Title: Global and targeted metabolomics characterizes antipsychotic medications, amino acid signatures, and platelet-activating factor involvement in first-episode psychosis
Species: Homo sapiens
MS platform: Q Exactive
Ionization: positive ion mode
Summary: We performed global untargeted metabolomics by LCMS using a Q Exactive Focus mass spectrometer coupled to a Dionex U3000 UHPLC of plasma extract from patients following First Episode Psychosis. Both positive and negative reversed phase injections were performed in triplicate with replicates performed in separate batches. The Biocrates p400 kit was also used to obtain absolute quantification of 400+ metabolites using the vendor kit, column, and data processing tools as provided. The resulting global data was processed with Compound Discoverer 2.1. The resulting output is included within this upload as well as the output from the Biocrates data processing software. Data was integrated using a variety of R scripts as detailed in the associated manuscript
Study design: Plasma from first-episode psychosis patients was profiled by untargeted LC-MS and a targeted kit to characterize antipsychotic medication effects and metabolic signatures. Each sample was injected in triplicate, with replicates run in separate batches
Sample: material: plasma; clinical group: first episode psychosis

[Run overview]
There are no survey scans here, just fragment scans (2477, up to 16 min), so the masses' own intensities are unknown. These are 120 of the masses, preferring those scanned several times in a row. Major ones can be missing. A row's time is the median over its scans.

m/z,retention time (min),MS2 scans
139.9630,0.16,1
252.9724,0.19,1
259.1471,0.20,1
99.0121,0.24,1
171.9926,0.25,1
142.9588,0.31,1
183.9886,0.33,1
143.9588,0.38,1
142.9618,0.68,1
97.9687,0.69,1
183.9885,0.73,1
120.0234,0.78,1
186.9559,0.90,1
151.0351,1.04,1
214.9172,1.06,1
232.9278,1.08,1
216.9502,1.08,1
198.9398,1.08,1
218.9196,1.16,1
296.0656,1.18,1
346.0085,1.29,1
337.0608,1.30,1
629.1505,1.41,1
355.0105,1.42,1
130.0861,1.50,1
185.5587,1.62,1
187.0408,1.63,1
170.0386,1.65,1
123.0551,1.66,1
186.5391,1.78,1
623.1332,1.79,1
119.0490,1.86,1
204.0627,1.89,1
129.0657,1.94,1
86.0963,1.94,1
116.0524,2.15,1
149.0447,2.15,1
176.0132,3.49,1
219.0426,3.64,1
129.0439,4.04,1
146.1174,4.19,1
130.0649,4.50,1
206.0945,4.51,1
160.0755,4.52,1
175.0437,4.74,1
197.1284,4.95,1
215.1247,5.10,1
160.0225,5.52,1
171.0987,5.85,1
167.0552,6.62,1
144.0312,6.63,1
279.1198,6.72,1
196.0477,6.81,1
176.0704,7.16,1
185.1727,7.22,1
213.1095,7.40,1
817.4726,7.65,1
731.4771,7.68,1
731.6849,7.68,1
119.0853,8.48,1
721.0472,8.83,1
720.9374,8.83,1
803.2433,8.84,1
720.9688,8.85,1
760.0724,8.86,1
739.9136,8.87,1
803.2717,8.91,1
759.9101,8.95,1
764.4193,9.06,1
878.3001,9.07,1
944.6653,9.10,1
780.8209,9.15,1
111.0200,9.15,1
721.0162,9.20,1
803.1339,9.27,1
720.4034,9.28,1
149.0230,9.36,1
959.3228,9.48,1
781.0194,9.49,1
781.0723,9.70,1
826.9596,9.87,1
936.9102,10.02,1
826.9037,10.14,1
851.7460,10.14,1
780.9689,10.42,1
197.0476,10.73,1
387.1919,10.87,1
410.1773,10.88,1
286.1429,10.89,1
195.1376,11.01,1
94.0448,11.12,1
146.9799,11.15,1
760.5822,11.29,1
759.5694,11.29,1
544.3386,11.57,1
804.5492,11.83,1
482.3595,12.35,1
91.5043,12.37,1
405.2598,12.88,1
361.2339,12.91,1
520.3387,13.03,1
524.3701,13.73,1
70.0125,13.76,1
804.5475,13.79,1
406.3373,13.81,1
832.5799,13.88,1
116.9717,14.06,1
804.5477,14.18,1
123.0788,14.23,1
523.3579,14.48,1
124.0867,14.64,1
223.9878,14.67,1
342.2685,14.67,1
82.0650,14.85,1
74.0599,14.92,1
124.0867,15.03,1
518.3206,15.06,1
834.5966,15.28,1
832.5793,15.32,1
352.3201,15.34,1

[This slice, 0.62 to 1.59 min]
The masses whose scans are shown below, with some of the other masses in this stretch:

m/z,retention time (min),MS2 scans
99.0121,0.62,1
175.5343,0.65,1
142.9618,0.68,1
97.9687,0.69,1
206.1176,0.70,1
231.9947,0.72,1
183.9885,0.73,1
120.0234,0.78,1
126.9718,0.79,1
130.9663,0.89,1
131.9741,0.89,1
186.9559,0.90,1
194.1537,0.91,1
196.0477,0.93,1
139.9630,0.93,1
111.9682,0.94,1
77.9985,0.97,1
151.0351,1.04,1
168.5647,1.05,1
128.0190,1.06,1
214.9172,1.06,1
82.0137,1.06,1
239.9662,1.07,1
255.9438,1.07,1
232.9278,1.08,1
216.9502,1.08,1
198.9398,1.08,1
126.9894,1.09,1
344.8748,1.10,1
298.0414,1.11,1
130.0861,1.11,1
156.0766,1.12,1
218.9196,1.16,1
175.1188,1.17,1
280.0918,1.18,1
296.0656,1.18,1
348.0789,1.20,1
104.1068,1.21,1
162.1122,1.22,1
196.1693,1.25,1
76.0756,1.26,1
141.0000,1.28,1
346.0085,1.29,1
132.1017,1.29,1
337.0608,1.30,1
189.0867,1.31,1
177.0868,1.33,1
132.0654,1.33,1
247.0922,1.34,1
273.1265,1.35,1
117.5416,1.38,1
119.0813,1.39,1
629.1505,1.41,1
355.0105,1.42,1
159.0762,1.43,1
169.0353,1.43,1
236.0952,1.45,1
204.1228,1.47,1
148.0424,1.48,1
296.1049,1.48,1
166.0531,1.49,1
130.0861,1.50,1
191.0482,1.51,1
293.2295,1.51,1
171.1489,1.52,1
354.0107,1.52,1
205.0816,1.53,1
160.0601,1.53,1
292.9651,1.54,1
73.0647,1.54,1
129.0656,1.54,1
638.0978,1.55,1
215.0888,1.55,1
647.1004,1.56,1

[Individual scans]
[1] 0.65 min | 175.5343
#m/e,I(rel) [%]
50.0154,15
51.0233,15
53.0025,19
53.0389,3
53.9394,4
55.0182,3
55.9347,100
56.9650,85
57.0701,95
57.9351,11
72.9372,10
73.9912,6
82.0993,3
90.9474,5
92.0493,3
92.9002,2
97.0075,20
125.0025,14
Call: Formula: undetermined. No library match.

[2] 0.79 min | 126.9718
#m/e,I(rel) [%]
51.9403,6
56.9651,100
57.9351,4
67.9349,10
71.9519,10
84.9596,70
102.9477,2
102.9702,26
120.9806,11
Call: Likely inorganic or metal-containing ion. (p = 0.80)

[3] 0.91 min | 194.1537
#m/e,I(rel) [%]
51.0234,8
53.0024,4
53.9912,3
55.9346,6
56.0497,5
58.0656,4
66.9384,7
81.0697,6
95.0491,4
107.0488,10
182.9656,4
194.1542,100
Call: C12H20NO+; most likely C12H19NO as [M+H]+. No structure assigned. (p = 0.87).
Peak assignments: 51.0234 C4H3+ | 53.0024 C3HO+ | 56.0497 C3H6N+ | 58.0656 C3H8N+ | 81.0697 C6H9+ | 95.0491 C6H7O+ loss of C6H13N | 107.0488 C7H7O+ loss of C5H13N | 194.1542 precursor
Chance of each structure for C12H19NO [M+H]+: 3-(4-propan-2-yloxyphenyl)propan-1-amine, CC(C)Oc1ccc(CCCN)cc1 (10%) | CCN(C)C(C)Cc1cccc(O)c1 (in silico) (6%) | CCCNC(C)Cc1ccccc1O (in silico) (5%) | other (79%)

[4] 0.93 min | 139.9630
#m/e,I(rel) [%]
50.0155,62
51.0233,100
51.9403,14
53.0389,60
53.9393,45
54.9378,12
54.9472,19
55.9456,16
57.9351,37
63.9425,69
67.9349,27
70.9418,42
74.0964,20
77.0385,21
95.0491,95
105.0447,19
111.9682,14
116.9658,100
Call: Neutral losses: CO to 111.9682. Formula: undetermined. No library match.

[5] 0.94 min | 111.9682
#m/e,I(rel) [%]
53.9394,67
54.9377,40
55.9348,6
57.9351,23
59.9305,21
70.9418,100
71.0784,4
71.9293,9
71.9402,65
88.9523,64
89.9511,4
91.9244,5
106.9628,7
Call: Likely inorganic or metal-containing ion. (p = 0.80)

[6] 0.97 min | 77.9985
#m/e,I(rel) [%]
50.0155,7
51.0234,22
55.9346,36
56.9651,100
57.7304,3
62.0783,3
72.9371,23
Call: Likely inorganic or metal-containing ion. (p = 0.80)

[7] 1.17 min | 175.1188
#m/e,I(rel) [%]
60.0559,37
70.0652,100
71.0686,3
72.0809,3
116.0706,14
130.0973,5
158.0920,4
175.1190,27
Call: [M+H]+, C6H14N4O2, NC(N)=NCCCC(N)C(=O)O, Arginine [level 2].
Peak assignments: 70.0652 C4H8N+ | 72.0809 C4H10N+ | 116.0706 C5H10NO2+ (*CCCC(N)C(=O)O) | 130.0973 C5H12N3O+ loss of CH3NO | 158.0920 C6H12N3O2+ loss of NH3 | 175.1190 precursor

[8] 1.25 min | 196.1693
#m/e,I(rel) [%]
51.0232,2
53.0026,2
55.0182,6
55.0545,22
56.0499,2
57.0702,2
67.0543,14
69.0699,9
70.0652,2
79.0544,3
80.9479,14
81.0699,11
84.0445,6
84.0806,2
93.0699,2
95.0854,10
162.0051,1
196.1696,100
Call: C12H22NO+; most likely C12H21NO as [M+H]+. No structure assigned. (p = 0.73).
Peak assignments: 51.0232 C4H3+ | 53.0026 C3HO+ | 55.0182 C3H3O+ | 55.0545 C4H7+ | 56.0499 C3H6N+ | 57.0702 C4H9+ | 67.0543 C5H7+ | 69.0699 C5H9+ | 70.0652 C4H8N+ | 79.0544 C6H7+ | 81.0699 C6H9+ | 84.0445 C4H6NO+ | 84.0806 C5H10N+ | 93.0699 C7H9+ | 95.0854 C7H11+ | 196.1696 precursor
Chance of each structure for C12H21NO [M+H]+: 5-[(E)-oct-1-enyl]pyrrolidin-2-one, CCCCCCC=CC1CCC(=O)N1 (16%) | other (84%)

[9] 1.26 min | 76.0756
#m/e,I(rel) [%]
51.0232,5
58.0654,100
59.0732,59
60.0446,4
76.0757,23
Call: [M+H]+ of C3H9NO, probably Trimethylamine N-oxide, C[N+](C)(C)[O-]. (p = 0.90). Likely class: Organonitrogen compounds.
Peak assignments: 58.0654 C3H8N+ loss of H2O | 60.0446 C2H6NO+ loss of CH4 | 76.0757 precursor
Chance of each structure for C3H9NO [M+H]+: Trimethylamine N-oxide, C[N+](C)(C)[O-] (90%) | other (10%)

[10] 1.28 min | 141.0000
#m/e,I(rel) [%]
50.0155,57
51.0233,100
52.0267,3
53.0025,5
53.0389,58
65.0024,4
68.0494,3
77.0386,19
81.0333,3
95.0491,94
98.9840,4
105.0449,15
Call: Ion formula C6H5O2S+; adduct and structure open. (p = 1.00).
Peak assignments: 50.0155 C4H2+• | 51.0233 C4H3+ loss of C2H2O2S | 53.0025 C3HO+ loss of C3H4OS | 53.0389 C4H5+ loss of C2O2S | 77.0386 C6H5+ loss of O2S

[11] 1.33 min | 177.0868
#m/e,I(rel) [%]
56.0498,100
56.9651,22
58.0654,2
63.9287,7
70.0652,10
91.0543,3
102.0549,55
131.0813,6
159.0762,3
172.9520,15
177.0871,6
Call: C6H13N2O4+; most likely C6H12N2O4 as [M+H]+. No structure assigned. (p = 0.99). Likely class: Carboxylic acids and derivatives.
Peak assignments: 56.0498 C3H6N+ | 70.0652 C4H8N+ | 102.0549 C4H8NO2+ loss of C2H5NO2 | 131.0813 C5H11N2O2+ loss of CH2O2 | 177.0871 precursor
Chance of each structure for C6H12N2O4 [M+H]+: Ethylenediaminediacetic acid, O=C(O)CNCCNCC(=O)O (49%) | 2-amino-3-(carboxymethylamino)butanoic acid, CC(NCC(=O)O)C(N)C(=O)O (5%) | 2-amino-4-(carboxymethylamino)butanoic acid, NC(CCNCC(=O)O)C(=O)O (in silico) (3%) | other (43%)

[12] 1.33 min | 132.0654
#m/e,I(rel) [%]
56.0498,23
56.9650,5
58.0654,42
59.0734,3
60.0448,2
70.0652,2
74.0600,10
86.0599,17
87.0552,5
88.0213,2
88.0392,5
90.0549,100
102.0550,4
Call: Ion formula C5H10NO3+; adduct and structure open. (p = 1.00). Likely class: Carboxylic acids and derivatives. Possibly formed in the source.
Peak assignments: 56.0498 C3H6N+ loss of C2H4O3 | 58.0654 C3H8N+ loss of C2H2O3 | 74.0600 C3H8NO+ loss of C2H2O2 | 86.0599 C4H8NO+ loss of CH2O2 | 88.0392 C3H6NO2+ loss of C2H4O | 90.0549 C3H8NO2+ loss of C2H2O

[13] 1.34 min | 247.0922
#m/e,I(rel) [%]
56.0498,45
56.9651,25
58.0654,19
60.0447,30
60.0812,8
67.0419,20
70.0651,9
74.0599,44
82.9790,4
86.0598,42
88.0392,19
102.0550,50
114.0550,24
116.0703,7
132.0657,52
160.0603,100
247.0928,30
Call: Ion formula C9H15N2O6+; adduct and structure open. (p = 1.00). Likely class: Carboxylic acids and derivatives.
Peak assignments: 56.0498 C3H6N+ | 58.0654 C3H8N+ | 60.0447 C2H6NO+ | 60.0812 C3H10N+ | 70.0651 C4H8N+ | 74.0599 C3H8NO+ | 86.0598 C4H8NO+ | 88.0392 C3H6NO2+ | 102.0550 C4H8NO2+ | 114.0550 C5H8NO2+ | 116.0703 C5H10NO2+ | 132.0657 C5H10NO3+ | 160.0603 C6H10NO4+ loss of C3H5NO2 | 247.0928 precursor
Chance of each structure: O=C(O)CN(CO)CCN(CC(=O)O)CC(=O)O as [M+H-H2O]+ (17%) | C=[N+](CCN(CC(=O)O)CC(=O)O)CC(=O)O as [M]+ (6%) | other (77%)

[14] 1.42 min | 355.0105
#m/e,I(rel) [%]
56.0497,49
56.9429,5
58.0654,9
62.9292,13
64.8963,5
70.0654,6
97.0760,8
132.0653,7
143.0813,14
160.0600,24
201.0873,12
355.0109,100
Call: Low-mass fragments fit 143.0813 C6H11N2O2+, 132.0653 C5H10NO3+, 97.0760 C5H9N2+, 70.0654 C4H8N+, 58.0654 C3H8N+, 56.0497 C3H6N+. Formula: undetermined. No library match.

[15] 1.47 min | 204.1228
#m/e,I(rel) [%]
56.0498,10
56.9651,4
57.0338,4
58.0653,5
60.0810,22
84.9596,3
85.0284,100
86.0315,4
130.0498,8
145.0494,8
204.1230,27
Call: Acetylcarnitine, C9H18NO4, [M]+, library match (level 2). SMILES CC(=O)OC(CC(=O)O)C[N+](C)(C)C Shorthand CAR 2:0.
Peak assignments: 57.0338 C3H5O+ | 58.0653 C3H8N+ dimethyliminium | 60.0810 C3H10N+ protonated trimethylamine | 85.0284 C4H5O2+ acylcarnitine marker | 145.0494 C6H9O4+ (*CC(CC(=O)O)OC(C)=O) | 204.1230 precursor

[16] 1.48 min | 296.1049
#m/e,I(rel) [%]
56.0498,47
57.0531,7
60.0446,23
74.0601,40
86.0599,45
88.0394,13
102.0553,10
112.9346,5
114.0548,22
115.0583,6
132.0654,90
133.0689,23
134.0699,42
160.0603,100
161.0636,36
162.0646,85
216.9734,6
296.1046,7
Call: Low-mass fragments fit 132.0654 C5H10NO3+, 114.0548 C5H8NO2+, 102.0553 C4H8NO2+, 88.0394 C3H6NO2+, 86.0599 C4H8NO+, 74.0601 C3H8NO+, 60.0446 C2H6NO+, 56.0498 C3H6N+. Formula: undetermined. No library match.

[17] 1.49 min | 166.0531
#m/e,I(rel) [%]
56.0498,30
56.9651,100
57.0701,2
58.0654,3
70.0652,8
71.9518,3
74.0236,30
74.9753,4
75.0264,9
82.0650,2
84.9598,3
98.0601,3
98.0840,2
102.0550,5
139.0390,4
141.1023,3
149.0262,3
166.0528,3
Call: Ion formula C5H12NO3S+; adduct and structure open. Some main peaks are unassigned, so the spectrum may be mixed.

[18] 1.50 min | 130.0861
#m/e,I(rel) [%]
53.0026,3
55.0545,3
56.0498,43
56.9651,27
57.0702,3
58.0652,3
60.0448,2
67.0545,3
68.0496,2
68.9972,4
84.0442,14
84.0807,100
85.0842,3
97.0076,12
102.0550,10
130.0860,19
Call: C6H12NO2+; most likely C6H11NO2 as [M+H]+. No structure assigned. (p = 0.93). Likely class: Carboxylic acids and derivatives.
Peak assignments: 56.0498 C3H6N+ loss of C3H6O2 | 84.0442 C4H6NO+ loss of C2H6O | 84.0807 C5H10N+ loss of CH2O2 | 102.0550 C4H8NO2+ loss of C2H4 | 130.0860 precursor
Chance of each structure for C6H11NO2 [M+H]+: Pipecolic acid, O=C(O)C1CCCCN1 (49%) | other (51%)

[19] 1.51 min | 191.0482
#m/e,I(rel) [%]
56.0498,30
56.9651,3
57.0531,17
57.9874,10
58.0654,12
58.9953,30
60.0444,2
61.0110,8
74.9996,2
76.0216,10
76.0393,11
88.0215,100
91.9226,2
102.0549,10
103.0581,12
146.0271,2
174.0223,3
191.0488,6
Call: C6H11N2O3S+; most likely C6H10N2O3S as [M+H]+. No structure assigned. (p = 0.94). Likely class: Carboxylic acids and derivatives.
Peak assignments: 56.0498 C3H6N+ | 58.0654 C3H8N+ | 58.9953 C2H3S+ | 61.0110 C2H5S+ | 76.0216 C2H6NS+ | 76.0393 C2H6NO2+ | 88.0215 C3H6NS+ | 102.0549 C4H8NO2+ loss of C2H3NOS | 103.0581 C5H11S+ loss of CN2O3 | 191.0488 precursor
Chance of each structure for C6H10N2O3S [M+H]+: 2-[[(4R)-1,3-thiazolidine-4-carbonyl]amino]acetic acid, O=C(O)CNC(=O)C1CSCN1 (in silico) (22%) | other (78%)

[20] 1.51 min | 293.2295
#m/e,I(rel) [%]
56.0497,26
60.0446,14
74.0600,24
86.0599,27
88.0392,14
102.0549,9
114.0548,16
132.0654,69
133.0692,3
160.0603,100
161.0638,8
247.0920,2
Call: Low-mass fragments fit 88.0392 C3H6NO2+, 86.0599 C4H8NO+, 74.0600 C3H8NO+, 60.0446 C2H6NO+, 56.0497 C3H6N+. Formula: undetermined. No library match.

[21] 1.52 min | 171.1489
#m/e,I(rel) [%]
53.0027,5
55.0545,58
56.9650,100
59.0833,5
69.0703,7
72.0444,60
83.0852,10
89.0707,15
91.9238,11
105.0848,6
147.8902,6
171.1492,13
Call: C9H19N2O+; most likely C9H18N2O as [M+H]+. No structure assigned. (p = 0.92).
Peak assignments: 53.0027 C3HO+ | 55.0545 C4H7+ | 69.0703 C5H9+ | 72.0444 C3H6NO+ loss of C6H13N | 83.0852 C6H11+ loss of C3H8N2O | 89.0707 C3H9N2O+ loss of C6H10 | 171.1492 precursor
Chance of each structure for C9H18N2O [M+H]+: 3-Cyclohexyl-1,1-dimethylurea, CN(C)C(=O)NC1CCCCC1 (38%) | other (62%)

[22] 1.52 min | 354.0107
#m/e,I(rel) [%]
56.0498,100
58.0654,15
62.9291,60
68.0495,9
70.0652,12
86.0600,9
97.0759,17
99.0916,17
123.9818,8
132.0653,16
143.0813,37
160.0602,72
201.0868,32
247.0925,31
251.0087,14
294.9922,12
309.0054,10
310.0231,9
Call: Low-mass fragments fit 143.0813 C6H11N2O2+, 132.0653 C5H10NO3+, 99.0916 C5H11N2+, 97.0759 C5H9N2+, 86.0600 C4H8NO+, 70.0652 C4H8N+, 68.0495 C4H6N+, 58.0654 C3H8N+, 56.0498 C3H6N+. Formula: undetermined. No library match.

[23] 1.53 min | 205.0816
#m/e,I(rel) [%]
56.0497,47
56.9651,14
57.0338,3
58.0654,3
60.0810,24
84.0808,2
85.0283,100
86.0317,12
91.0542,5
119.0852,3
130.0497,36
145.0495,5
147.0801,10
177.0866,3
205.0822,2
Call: C7H13N2O5+; most likely C7H12N2O5 as [M+H]+. No structure assigned. (p = 0.76). Likely class: Carboxylic acids and derivatives.
Peak assignments: 56.0497 C3H6N+ | 60.0810 C3H10N+ | 85.0283 C4H5O2+ | 130.0497 C5H8NO3+ loss of C2H5NO2 | 145.0495 C6H9O4+ loss of CH4N2O | 205.0822 precursor
Chance of each structure for C7H12N2O5 [M+H]+: glycyl-glutamate, NCC(=O)NC(CCC(=O)O)C(=O)O (16%) | Glutamylglycine, NC(CCC(=O)NCC(=O)O)C(=O)O (6%) | 2-amino-5-(2-aminoacetyl)oxy-5-oxopentanoic acid, NCC(=O)OC(=O)CCC(N)C(=O)O (5%) | other (73%)

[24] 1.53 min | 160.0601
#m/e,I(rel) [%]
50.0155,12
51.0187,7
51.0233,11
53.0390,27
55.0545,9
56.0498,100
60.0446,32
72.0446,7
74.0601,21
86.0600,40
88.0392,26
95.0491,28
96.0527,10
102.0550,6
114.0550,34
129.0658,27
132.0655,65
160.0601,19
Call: Ion formula C6H10NO4+; adduct and structure open. (p = 0.98).
Peak assignments: 50.0155 C4H2+• | 51.0233 C4H3+ | 53.0390 C4H5+ | 55.0545 C4H7+ | 56.0498 C3H6N+ | 60.0446 C2H6NO+ | 72.0446 C3H6NO+ loss of C3H4O3 | 74.0601 C3H8NO+ loss of C3H2O3 | 86.0600 C4H8NO+ loss of C2H2O3 | 88.0392 C3H6NO2+ loss of C3H4O2 | 102.0550 C4H8NO2+ loss of C2H2O2 | 114.0550 C5H8NO2+ loss of CH2O2 | 132.0655 C5H10NO3+ loss of CO | 160.0601 precursor

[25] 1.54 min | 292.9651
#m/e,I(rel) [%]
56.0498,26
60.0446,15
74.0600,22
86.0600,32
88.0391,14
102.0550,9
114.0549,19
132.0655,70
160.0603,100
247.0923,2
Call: Low-mass fragments fit 88.0391 C3H6NO2+, 86.0600 C4H8NO+, 74.0600 C3H8NO+, 60.0446 C2H6NO+, 56.0498 C3H6N+. Formula: undetermined. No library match.

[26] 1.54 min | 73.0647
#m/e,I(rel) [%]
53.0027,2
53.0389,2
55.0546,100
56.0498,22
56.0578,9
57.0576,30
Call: C4H9O+; most likely C4H8O as [M+H]+. No structure assigned. (p = 0.97). Likely class: Organooxygen compounds.
Peak assignments: 55.0546 C4H7+ loss of H2O
Chance of each structure for C4H8O [M+H]+: 2-methylpropanal, CC(C)C=O (34%) | Butanone, CCC(C)=O (11%) | other (55%)

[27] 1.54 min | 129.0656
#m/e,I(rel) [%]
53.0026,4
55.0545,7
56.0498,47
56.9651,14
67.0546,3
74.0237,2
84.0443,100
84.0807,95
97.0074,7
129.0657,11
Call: Ion formula probably C5H9N2O2+. (p = 0.52).
Peak assignments: 53.0026 C3HO+ loss of C2H8N2O | 55.0545 C4H7+ loss of CH2N2O2 | 56.0498 C3H6N+ loss of C2H3NO2 | 84.0443 C4H6NO+ loss of CH3NO | 129.0657 precursor

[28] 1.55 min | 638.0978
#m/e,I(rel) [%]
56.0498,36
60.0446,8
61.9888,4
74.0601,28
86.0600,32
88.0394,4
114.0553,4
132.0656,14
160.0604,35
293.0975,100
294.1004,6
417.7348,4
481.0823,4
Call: Low-mass fragments fit 132.0656 C5H10NO3+, 86.0600 C4H8NO+, 74.0601 C3H8NO+, 60.0446 C2H6NO+, 56.0498 C3H6N+. Formula: undetermined. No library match.

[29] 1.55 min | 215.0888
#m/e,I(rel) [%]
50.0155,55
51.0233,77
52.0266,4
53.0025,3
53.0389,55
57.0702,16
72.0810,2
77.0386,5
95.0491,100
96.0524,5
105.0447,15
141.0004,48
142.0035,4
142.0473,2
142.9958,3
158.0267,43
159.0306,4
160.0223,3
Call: Low-mass fragments fit 105.0447 C6H5N2+, 57.0702 C4H9+, 53.0389 C4H5+, 51.0233 C4H3+. Formula: undetermined. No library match.

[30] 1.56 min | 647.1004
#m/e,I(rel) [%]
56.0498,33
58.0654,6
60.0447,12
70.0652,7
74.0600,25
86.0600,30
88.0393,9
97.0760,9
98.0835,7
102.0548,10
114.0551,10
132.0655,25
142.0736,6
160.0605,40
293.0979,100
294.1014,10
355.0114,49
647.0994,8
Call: Low-mass fragments fit 132.0655 C5H10NO3+, 114.0551 C5H8NO2+, 102.0548 C4H8NO2+, 97.0760 C5H9N2+, 88.0393 C3H6NO2+, 86.0600 C4H8NO+, 74.0600 C3H8NO+, 70.0652 C4H8N+, 60.0447 C2H6NO+, 58.0654 C3H8N+, 56.0498 C3H6N+. Formula: undetermined. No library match.

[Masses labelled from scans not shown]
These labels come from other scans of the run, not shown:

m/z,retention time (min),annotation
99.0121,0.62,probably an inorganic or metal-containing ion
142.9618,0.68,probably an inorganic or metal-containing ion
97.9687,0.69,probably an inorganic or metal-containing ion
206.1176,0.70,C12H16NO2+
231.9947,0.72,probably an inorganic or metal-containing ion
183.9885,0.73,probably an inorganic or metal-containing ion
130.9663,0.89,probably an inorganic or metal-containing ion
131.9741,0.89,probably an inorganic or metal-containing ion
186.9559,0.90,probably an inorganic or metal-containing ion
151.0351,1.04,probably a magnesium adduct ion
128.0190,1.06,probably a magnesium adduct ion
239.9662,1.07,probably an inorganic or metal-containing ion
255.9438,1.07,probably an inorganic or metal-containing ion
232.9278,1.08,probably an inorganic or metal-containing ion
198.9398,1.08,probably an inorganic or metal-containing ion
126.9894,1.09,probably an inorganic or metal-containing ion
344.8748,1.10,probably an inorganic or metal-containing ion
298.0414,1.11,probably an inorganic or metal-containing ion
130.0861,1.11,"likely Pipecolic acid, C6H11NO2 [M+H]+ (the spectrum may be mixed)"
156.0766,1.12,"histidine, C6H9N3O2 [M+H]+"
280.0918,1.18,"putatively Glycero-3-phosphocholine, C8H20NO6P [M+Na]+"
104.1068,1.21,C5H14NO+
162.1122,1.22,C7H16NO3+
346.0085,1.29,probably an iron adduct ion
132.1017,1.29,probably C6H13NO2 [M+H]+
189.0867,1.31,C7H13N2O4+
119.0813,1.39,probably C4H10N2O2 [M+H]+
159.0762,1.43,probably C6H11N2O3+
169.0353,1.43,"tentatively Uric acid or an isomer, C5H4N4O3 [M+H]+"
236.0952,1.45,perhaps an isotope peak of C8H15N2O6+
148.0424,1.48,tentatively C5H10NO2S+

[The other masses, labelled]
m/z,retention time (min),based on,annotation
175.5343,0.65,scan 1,not assigned
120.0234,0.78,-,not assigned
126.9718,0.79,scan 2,probably an inorganic or metal-containing ion
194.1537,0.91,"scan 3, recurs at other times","probably C12H19NO [M+H]+ (perhaps background, or a peak's tail)"
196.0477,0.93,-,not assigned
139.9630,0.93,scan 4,not assigned
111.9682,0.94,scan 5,probably an inorganic or metal-containing ion
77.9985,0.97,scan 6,probably an inorganic or metal-containing ion
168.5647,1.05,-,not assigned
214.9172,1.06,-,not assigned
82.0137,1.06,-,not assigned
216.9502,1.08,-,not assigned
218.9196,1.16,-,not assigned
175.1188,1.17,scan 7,"putatively Arginine, C6H14N4O2 [M+H]+"
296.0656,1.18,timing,probably [M+K]+ of the molecule that gives 280.0918 (putatively Glycero-3-phosphocholine)
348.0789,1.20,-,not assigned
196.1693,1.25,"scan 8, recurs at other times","probably C12H21NO [M+H]+ (perhaps background, or a peak's tail)"
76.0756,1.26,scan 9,"likely Trimethylamine N-oxide, C3H9NO [M+H]+"
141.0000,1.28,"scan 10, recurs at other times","C6H5O2S+ (perhaps background, or a peak's tail)"
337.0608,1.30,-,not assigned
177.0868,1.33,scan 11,probably C6H12N2O4 [M+H]+
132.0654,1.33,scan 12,C5H10NO3+
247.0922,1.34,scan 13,C9H15N2O6+
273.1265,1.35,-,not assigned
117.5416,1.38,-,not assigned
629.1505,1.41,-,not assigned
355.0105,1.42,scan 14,not assigned
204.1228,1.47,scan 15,"putatively Acetylcarnitine, C9H18NO4 [M]+"
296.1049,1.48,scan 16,not assigned
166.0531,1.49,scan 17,probably C5H12NO3S+ (the spectrum may be mixed)
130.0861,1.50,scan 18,probably C6H11NO2 [M+H]+
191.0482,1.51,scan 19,probably C6H10N2O3S [M+H]+
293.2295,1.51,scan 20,not assigned
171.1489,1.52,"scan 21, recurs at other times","probably C9H18N2O [M+H]+ (perhaps background, or a peak's tail)"
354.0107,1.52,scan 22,not assigned
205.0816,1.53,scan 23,probably C7H12N2O5 [M+H]+
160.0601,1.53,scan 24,C6H10NO4+
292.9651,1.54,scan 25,not assigned
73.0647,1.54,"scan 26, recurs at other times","probably C4H8O [M+H]+ (perhaps background, or a peak's tail)"
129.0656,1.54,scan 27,tentatively C5H9N2O2+
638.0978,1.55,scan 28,not assigned
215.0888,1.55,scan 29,not assigned
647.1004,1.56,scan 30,not assigned

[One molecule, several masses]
- At 1.18 min, 2 masses probably come from one molecule, putatively Glycero-3-phosphocholine (C8H20NO6P): 280.0918 [M+Na]+ and 296.0656 [M+K]+.